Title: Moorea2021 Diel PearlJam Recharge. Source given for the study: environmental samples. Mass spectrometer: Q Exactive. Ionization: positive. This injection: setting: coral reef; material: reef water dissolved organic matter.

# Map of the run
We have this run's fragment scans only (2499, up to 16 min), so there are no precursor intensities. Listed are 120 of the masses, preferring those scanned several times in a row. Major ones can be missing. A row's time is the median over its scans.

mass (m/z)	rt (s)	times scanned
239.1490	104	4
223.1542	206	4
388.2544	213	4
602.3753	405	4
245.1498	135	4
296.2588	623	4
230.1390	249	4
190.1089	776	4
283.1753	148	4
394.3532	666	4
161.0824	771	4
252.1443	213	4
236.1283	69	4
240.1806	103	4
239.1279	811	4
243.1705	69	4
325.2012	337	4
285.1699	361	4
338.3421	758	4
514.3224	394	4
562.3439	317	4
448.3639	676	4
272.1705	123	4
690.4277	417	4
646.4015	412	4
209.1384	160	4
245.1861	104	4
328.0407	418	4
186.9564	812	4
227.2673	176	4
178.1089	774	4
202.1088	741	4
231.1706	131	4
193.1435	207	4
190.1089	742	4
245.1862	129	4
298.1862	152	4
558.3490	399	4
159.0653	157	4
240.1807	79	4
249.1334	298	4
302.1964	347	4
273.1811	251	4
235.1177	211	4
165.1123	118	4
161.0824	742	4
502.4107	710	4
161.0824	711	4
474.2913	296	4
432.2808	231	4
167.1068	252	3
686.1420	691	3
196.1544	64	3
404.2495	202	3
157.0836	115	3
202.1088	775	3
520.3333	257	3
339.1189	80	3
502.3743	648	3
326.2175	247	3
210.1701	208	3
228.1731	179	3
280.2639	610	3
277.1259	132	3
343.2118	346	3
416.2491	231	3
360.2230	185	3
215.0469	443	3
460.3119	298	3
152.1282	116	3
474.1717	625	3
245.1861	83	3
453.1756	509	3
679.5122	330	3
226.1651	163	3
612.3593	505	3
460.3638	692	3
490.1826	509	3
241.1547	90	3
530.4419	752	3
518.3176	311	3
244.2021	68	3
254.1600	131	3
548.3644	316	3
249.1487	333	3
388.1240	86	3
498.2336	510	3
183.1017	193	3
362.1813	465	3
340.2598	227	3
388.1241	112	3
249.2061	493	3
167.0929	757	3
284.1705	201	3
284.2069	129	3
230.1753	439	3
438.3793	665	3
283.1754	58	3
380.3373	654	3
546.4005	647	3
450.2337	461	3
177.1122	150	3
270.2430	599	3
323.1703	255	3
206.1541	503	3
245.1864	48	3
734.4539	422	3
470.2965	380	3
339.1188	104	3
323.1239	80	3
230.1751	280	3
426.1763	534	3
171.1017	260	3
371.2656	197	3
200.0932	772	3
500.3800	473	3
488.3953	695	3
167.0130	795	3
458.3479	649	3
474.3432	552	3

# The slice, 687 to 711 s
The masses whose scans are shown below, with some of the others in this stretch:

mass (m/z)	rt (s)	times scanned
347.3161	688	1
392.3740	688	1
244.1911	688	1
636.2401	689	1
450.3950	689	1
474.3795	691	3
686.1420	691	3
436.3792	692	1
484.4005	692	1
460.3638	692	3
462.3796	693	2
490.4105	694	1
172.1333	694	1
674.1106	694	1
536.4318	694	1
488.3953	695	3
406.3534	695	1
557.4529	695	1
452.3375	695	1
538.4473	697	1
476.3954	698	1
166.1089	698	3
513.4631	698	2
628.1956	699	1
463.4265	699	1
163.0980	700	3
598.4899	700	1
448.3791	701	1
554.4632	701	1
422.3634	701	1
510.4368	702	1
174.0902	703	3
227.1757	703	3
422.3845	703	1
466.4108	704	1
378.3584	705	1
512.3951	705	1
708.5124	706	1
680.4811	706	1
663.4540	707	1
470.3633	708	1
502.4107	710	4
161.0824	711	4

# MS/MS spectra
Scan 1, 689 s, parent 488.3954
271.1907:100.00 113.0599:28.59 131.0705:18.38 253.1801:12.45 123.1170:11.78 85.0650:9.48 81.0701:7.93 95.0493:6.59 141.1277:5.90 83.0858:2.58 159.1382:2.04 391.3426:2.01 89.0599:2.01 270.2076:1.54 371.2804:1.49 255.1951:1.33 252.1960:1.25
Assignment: Ion formula C27H54NO6+; adduct and structure open. Confidence 0.97.
Annotated peaks:
81.0701: C6H9+
85.0650: C5H9O+
95.0493: C6H7O+
113.0599: C6H9O2+
123.1170: C9H15+
131.0705: C6H11O3+
141.1277: C9H17O+
253.1801: C15H25O3+
271.1907: C15H27O4+

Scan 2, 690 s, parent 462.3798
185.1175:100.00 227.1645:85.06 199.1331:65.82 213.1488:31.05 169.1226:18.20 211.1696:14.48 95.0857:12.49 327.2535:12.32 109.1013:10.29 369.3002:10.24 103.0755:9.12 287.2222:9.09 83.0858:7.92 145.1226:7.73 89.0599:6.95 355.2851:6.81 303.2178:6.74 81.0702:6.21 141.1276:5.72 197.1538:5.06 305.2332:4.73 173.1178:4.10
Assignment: Tentative composition C25H52NO6+. Confidence 0.72.
Annotated peaks:
81.0702: C6H9+
83.0858: C6H11+
95.0857: C7H11+
103.0755: C5H11O2+
109.1013: C8H13+
141.1276: C9H17O+
145.1226: C8H17O2+
169.1226: C10H17O2+
173.1178: C9H17O3+
185.1175: C10H17O3+
197.1538: C12H21O2+
199.1331: C11H19O3+
211.1696: C13H23O2+
213.1488: C12H21O3+
227.1645: C13H23O3+
287.2222: C16H31O4+
303.2178: C16H31O5+
305.2332: C16H33O5+
369.3002: C22H41O4+

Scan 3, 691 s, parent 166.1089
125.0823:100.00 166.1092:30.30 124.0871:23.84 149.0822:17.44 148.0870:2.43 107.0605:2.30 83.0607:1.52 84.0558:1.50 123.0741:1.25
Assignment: Ion formula C7H12N5+; adduct and structure open. Confidence 1.00.
Annotated peaks:
124.0871: C6H10N3+ (loss of CH2N2)
125.0823: C5H9N4+ (loss of C2H3N)
149.0822: C7H9N4+ (loss of NH3)
166.1092: C7H12N5+ precursor

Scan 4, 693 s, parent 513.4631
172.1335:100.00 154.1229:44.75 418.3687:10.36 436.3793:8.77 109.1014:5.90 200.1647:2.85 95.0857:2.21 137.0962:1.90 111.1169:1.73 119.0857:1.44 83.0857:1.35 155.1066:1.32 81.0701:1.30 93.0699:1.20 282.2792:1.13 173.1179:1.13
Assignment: Ion formula C30H61N2O4+; adduct and structure open. Confidence 0.97.
Annotated peaks:
109.1014: C8H13+
154.1229: C9H16NO+
172.1335: C9H18NO2+
418.3687: C27H48NO2+
436.3793: C27H50NO3+

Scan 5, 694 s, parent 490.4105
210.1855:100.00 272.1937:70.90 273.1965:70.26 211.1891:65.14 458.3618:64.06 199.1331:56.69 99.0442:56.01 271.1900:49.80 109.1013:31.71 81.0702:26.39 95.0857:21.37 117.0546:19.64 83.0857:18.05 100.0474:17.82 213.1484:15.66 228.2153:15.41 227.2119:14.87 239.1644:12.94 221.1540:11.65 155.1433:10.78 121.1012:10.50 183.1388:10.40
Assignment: Low-mass fragments fit 155.1433 C10H19O+, 121.1012 C9H13+, 117.0546 C5H9O3+, 109.1013 C8H13+, 99.0442 C5H7O2+, 95.0857 C7H11+, 83.0857 C6H11+, 81.0702 C6H9+.

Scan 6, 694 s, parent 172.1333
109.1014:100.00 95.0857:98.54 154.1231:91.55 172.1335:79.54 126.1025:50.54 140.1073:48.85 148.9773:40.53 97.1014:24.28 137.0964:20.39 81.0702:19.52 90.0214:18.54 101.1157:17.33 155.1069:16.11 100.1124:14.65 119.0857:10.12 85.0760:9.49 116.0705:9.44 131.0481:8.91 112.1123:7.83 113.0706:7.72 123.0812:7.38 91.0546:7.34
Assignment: Ion formula C9H18NO2+; adduct and structure open. Confidence 1.00.
Annotated peaks:
81.0702: C6H9+ (loss of C3H9NO2)
91.0546: C7H7+
95.0857: C7H11+ (loss of C2H7NO2)
97.1014: C7H13+ (loss of C2H5NO2)
100.1124: C6H14N+ (loss of C3H4O2)
109.1014: C8H13+ (loss of CH5NO2)
112.1123: C7H14N+ (loss of C2H4O2)
116.0705: C5H10NO2+ (loss of C4H8)
119.0857: C9H11+ (loss of 2 H2O + NH3)
123.0812: C8H11O+
137.0964: C9H13O+ (loss of H2O + NH3)
140.1073: C8H14NO+ (loss of CH4O)
154.1231: C9H16NO+ (loss of H2O)
155.1069: C9H15O2+ (loss of NH3)
172.1335: C9H18NO2+ precursor

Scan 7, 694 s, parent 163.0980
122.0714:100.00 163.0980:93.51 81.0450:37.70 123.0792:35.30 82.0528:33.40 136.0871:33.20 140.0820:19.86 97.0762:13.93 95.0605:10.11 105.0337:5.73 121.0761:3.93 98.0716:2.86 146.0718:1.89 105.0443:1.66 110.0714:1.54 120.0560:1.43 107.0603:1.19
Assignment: Ion formula C8H11N4+; adduct and structure open. Confidence 1.00.
Annotated peaks:
81.0450: C4H5N2+ (loss of C4H6N2)
95.0605: C5H7N2+ (loss of C3H4N2)
97.0762: C5H9N2+ (loss of C3H2N2)
122.0714: C6H8N3+ (loss of C2H3N)
123.0792: C6H9N3+•
136.0871: C7H10N3+ (loss of HCN)
163.0980: C8H11N4+ precursor

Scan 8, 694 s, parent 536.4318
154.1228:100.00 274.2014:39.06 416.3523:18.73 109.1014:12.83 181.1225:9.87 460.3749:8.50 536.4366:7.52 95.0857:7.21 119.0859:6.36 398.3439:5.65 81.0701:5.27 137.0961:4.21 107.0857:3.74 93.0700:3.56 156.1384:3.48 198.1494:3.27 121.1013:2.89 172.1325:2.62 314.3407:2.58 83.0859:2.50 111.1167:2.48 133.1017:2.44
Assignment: Ion C32H58NO5+, likely [M+H]+ of C32H57NO5; structure open. Confidence 0.86.
Annotated peaks:
81.0701: C6H9+
95.0857: C7H11+
109.1014: C8H13+
119.0859: C9H11+
137.0961: C9H13O+
154.1228: C9H16NO+
181.1225: C11H17O2+
274.2014: C14H28NO4+
416.3523: C27H46NO2+
536.4366: C32H58NO5+ precursor

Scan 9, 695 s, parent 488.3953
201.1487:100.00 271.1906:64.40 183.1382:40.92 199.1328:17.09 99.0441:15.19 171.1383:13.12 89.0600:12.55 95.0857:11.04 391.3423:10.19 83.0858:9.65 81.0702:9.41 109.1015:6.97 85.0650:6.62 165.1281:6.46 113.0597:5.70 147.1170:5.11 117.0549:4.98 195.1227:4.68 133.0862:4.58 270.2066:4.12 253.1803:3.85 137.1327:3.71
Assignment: Ion formula C27H54NO6+; adduct and structure open. Confidence 0.92.
Annotated peaks:
81.0702: C6H9+
83.0858: C6H11+
85.0650: C5H9O+
95.0857: C7H11+
99.0441: C5H7O2+
109.1015: C8H13+
113.0597: C6H9O2+
117.0549: C5H9O3+
147.1170: C11H15+
165.1281: C11H17O+
171.1383: C10H19O2+
183.1382: C11H19O2+
195.1227: C8H19O5+
199.1328: C11H19O3+
201.1487: C11H21O3+
270.2066: C15H28NO3+
271.1906: C15H27O4+
391.3423: C22H47O5+ (loss of C5H7NO)

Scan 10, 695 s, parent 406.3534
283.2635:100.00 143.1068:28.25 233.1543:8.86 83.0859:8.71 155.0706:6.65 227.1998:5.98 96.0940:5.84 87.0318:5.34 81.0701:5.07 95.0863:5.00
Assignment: Ion C22H48NO5+, likely [M+NH4]+ of C22H44O5; structure open. Some main peaks are unassigned, so the spectrum may be mixed.

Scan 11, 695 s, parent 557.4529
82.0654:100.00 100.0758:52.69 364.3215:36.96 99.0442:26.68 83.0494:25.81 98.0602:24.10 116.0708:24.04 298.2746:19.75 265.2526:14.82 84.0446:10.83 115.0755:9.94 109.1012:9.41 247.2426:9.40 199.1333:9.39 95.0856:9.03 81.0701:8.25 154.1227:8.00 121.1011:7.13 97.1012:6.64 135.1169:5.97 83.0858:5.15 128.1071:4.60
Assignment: Tentative composition C31H61N2O6+. Confidence 0.75.
Annotated peaks:
81.0701: C6H9+
82.0654: C5H8N+
83.0494: C5H7O+
83.0858: C6H11+
84.0446: C4H6NO+
95.0856: C7H11+
97.1012: C7H13+
98.0602: C5H8NO+
99.0442: C5H7O2+
100.0758: C5H10NO+
109.1012: C8H13+
115.0755: C6H11O2+
116.0708: C5H10NO2+
121.1011: C9H13+
128.1071: C7H14NO+
135.1169: C10H15+
154.1227: C9H16NO+
199.1333: C11H19O3+
247.2426: C18H31+
265.2526: C18H33O+
298.2746: C18H36NO2+
364.3215: C23H42NO2+

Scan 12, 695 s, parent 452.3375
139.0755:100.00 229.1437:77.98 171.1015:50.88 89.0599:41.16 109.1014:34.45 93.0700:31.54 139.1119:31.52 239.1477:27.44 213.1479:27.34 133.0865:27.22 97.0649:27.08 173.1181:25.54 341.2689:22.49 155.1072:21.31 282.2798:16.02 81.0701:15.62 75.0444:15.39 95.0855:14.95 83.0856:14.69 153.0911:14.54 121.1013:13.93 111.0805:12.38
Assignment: Tentative composition C26H46NO5+. The call may need more than this one scan. Confidence 0.53.
Possible structures for C26H42O5 [M+NH4]+ (probability):
CC(C)C1=CC2=C(CC1)C1(C)CCCC(C)(C(=O)OCCOCCOCCO)C1CC2 0.18
C=CC1(C)CCC2C(=CCC3C(C)(C(=O)OCCOCCOCCO)CCCC23C)C1 0.08
other 0.74
Annotated peaks:
75.0444: C3H7O2+
81.0701: C6H9+
83.0856: C6H11+
93.0700: C7H9+
95.0855: C7H11+
97.0649: C6H9O+
109.1014: C8H13+
111.0805: C7H11O+
121.1013: C9H13+
139.0755: C8H11O2+
139.1119: C9H15O+
153.0911: C9H13O2+
155.1072: C9H15O2+
171.1015: C9H15O3+
173.1181: C9H17O3+
213.1479: C12H21O3+
229.1437: C12H21O4+
282.2798: C18H36NO+
341.2689: C20H37O4+

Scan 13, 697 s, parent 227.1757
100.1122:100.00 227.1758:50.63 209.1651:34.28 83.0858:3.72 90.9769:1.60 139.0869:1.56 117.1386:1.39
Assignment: Ion formula C12H23N2O2+; adduct and structure open. Confidence 1.00.
Annotated peaks:
100.1122: C6H14N+
209.1651: C12H21N2O+ (loss of H2O)
227.1758: C12H23N2O2+ precursor

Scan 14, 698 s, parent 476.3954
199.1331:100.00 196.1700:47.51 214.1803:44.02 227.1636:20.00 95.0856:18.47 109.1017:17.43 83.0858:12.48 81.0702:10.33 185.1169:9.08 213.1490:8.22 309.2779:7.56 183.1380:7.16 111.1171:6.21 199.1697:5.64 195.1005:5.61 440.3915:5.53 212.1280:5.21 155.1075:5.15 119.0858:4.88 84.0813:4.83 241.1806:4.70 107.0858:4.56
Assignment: Tentative composition C26H54NO6+. Confidence 0.54.
Annotated peaks:
81.0702: C6H9+
83.0858: C6H11+
84.0813: C5H10N+
95.0856: C7H11+
107.0858: C8H11+
109.1017: C8H13+
111.1171: C8H15+
119.0858: C9H11+
155.1075: C9H15O2+
183.1380: C11H19O2+
185.1169: C10H17O3+
196.1700: C12H22NO+
199.1331: C11H19O3+
199.1697: C12H23O2+
212.1280: C11H18NO3+
213.1490: C12H21O3+
214.1803: C12H24NO2+
227.1636: C13H23O3+
241.1806: C14H25O3+

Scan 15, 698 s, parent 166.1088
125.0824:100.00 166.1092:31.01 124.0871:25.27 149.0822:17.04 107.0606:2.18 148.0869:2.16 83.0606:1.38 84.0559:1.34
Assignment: Ion formula C7H12N5+; adduct and structure open. Confidence 1.00.
Annotated peaks:
124.0871: C6H10N3+ (loss of CH2N2)
125.0824: C5H9N4+ (loss of C2H3N)
149.0822: C7H9N4+ (loss of NH3)
166.1092: C7H12N5+ precursor

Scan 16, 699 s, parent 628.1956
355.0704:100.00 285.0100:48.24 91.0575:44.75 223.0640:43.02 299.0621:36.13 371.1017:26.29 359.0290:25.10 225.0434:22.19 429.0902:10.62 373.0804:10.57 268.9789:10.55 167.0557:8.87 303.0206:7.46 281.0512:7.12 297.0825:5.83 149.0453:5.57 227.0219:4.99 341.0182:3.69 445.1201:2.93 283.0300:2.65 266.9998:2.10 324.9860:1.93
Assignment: Likely siloxane background ion. Confidence 0.95.

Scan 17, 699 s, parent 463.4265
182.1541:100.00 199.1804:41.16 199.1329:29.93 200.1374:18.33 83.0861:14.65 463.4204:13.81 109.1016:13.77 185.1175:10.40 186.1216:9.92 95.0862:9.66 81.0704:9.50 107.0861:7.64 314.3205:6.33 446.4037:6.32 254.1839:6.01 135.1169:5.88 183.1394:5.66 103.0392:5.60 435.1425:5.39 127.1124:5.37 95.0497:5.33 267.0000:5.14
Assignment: Tentative composition C29H55N2O2+. Confidence 0.81.
Annotated peaks:
81.0704: C6H9+
83.0861: C6H11+
95.0497: C6H7O+
95.0862: C7H11+
107.0861: C8H11+
109.1016: C8H13+
127.1124: C8H15O+
135.1169: C10H15+
182.1541: C11H20NO+
199.1804: C11H23N2O+

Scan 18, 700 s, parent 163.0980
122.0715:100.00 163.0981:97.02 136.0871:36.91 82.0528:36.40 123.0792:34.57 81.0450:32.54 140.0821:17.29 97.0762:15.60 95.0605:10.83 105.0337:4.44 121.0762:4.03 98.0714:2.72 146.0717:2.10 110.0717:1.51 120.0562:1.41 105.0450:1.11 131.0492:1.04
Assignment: Ion formula C8H11N4+; adduct and structure open. Confidence 1.00.
Annotated peaks:
81.0450: C4H5N2+ (loss of C4H6N2)
95.0605: C5H7N2+ (loss of C3H4N2)
97.0762: C5H9N2+ (loss of C3H2N2)
121.0762: C7H9N2+ (loss of CH2N2)
122.0715: C6H8N3+ (loss of C2H3N)
123.0792: C6H9N3+•
136.0871: C7H10N3+ (loss of HCN)
163.0981: C8H11N4+ precursor

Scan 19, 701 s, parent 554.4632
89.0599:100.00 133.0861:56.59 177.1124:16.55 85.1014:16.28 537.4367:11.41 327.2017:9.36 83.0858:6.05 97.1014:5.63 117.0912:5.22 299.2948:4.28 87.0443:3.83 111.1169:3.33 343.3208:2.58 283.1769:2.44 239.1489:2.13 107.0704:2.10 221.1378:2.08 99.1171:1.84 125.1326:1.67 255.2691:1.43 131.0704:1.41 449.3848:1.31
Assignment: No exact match. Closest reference: Polidocanol, CCCCCCCCCCCCOCCOCCOCCOCCOCCOCCOCCOCCOCCO ([M+NH4]+ 600.4681), shifted by -46.0055 (-CH2O2). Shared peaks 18, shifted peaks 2. Ion C29H64NO8+, neutral C29H60O8. The link is tentative.
Annotated peaks:
83.0858: C6H11+
85.1014: C6H13+
87.0443: C4H7O2+
97.1014: C7H13+
99.1171: C7H15+
107.0704: C4H11O3+
111.1169: C8H15+
117.0912: C6H13O2+
125.1326: C9H17+
131.0704: C6H11O3+
239.1489: C10H23O6+
255.2691: C17H35O+
327.2017: C14H31O8+
537.4367: C29H61O8+ (loss of NH3)

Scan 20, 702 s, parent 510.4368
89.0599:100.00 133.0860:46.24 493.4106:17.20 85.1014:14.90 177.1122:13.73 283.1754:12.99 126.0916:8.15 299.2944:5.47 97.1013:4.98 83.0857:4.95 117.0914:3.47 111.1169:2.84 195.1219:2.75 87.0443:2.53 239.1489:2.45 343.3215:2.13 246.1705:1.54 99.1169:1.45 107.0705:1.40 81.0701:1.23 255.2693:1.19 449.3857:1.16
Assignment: [M+NH4]+ of C27H56O7; a weak lead is CCCCCCCCCCCCCCCOCCOCCOCCOCCOCCOCCO or something close to it. Confidence 0.50. Likely class: Organooxygen compounds.
Annotated peaks:
83.0857: C6H11+
85.1014: C6H13+
97.1013: C7H13+
283.1754: C12H27O7+
493.4106: C27H57O7+ (loss of NH3)

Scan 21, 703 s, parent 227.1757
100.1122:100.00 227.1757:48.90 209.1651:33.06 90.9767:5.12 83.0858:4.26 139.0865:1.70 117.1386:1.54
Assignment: Ion formula C12H23N2O2+; adduct and structure open. Confidence 1.00.
Annotated peaks:
83.0858: C6H11+
100.1122: C6H14N+
209.1651: C12H21N2O+ (loss of H2O)
227.1757: C12H23N2O2+ precursor

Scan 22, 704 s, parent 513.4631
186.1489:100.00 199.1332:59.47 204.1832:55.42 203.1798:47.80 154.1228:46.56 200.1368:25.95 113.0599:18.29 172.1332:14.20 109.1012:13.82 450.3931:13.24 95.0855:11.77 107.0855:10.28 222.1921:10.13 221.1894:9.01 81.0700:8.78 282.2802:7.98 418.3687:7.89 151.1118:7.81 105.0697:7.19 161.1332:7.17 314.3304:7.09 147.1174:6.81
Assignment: Tentative composition C30H61N2O4+. Confidence 0.53.
Annotated peaks:
81.0700: C6H9+
95.0855: C7H11+
105.0697: C8H9+
107.0855: C8H11+
109.1012: C8H13+
113.0599: C6H9O2+
147.1174: C11H15+
151.1118: C10H15O+
154.1228: C9H16NO+
161.1332: C12H17+
172.1332: C9H18NO2+
186.1489: C10H20NO2+
199.1332: C11H19O3+
203.1798: C15H23+
221.1894: C15H25O+
282.2802: C18H36NO+
418.3687: C27H48NO2+
450.3931: C28H52NO3+

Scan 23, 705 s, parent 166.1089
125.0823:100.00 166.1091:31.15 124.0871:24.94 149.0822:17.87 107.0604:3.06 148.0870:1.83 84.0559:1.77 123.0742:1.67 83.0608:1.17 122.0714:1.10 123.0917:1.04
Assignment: Ion formula C7H12N5+; adduct and structure open. Confidence 1.00.
Annotated peaks:
124.0871: C6H10N3+ (loss of CH2N2)
125.0823: C5H9N4+ (loss of C2H3N)
149.0822: C7H9N4+ (loss of NH3)
166.1091: C7H12N5+ precursor

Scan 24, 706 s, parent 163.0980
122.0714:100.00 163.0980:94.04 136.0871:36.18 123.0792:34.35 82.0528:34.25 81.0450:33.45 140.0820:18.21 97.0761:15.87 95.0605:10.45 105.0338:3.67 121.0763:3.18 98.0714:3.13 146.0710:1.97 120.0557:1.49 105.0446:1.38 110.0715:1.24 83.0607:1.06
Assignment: Ion formula C8H11N4+; adduct and structure open. Confidence 1.00.
Annotated peaks:
81.0450: C4H5N2+ (loss of C4H6N2)
95.0605: C5H7N2+ (loss of C3H4N2)
97.0761: C5H9N2+ (loss of C3H2N2)
122.0714: C6H8N3+ (loss of C2H3N)
123.0792: C6H9N3+•
136.0871: C7H10N3+ (loss of HCN)
163.0980: C8H11N4+ precursor

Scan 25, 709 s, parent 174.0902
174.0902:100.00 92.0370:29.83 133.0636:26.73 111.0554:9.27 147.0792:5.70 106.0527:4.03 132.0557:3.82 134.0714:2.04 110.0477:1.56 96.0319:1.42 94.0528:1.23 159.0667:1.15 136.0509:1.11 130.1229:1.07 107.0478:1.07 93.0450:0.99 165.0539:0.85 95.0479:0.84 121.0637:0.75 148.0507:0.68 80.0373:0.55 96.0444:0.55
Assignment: Losses from the precursor: HCN to 147.0792. Low-mass fragments fit 134.0714 C7H8N3+, 132.0557 C7H6N3+.

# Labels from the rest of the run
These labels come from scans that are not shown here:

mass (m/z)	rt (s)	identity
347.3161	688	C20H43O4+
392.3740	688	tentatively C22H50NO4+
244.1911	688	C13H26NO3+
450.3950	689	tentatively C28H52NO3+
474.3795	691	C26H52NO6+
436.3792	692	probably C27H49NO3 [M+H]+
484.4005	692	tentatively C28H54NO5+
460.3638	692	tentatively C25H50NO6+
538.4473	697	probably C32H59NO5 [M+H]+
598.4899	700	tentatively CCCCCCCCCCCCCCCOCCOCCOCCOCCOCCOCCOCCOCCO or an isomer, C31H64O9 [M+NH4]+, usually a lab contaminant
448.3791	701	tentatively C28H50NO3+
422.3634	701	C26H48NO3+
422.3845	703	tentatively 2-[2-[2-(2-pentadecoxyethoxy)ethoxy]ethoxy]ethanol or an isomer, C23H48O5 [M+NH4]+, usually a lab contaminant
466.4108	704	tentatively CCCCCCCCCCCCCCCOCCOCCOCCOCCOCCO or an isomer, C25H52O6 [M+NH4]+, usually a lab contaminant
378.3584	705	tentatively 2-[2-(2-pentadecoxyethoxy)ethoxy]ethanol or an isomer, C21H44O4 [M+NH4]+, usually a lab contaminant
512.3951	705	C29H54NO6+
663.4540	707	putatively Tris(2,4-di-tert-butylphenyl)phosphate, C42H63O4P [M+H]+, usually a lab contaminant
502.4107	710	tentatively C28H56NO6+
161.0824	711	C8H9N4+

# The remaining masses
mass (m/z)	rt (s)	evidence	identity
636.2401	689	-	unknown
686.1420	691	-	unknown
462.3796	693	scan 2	tentatively C25H52NO6+
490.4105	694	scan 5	unknown
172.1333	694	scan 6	C9H18NO2+
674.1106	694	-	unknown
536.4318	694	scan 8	probably C32H57NO5 [M+H]+
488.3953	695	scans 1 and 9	C27H54NO6+
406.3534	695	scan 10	probably C22H44O5 [M+NH4]+ (the spectrum may be mixed)
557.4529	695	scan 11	tentatively C31H61N2O6+
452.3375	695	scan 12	tentatively C26H46NO5+
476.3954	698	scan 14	tentatively C26H54NO6+
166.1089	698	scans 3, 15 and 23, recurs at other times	C7H12N5+ (perhaps background, or a peak's tail)
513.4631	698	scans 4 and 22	C30H61N2O4+
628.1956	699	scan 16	probably a siloxane background ion
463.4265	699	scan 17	tentatively C29H55N2O2+
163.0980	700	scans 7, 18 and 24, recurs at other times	C8H11N4+ (perhaps background, or a peak's tail)
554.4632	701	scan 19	probably C29H60O8 [M+NH4]+, in a PEG-type series, so probably a contaminant
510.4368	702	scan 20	tentatively CCCCCCCCCCCCCCCOCCOCCOCCOCCOCCOCCO or an isomer, C27H56O7 [M+NH4]+, usually a lab contaminant
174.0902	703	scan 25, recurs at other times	unknown (perhaps background, or a peak's tail)
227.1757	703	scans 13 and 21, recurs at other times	C12H23N2O2+ (perhaps background, or a peak's tail)
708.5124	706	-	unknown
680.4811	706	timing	probably [M+NH4]+ of the molecule that gives 663.4540 (putatively Tris(2,4-di-tert-butylphenyl)phosphate), usually a lab contaminant
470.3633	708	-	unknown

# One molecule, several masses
- At 707 s, 2 masses probably come from one molecule, putatively Tris(2,4-di-tert-butylphenyl)phosphate (C42H63O4P), usually a lab contaminant: 663.4540 [M+H]+ and 680.4811 [M+NH4]+.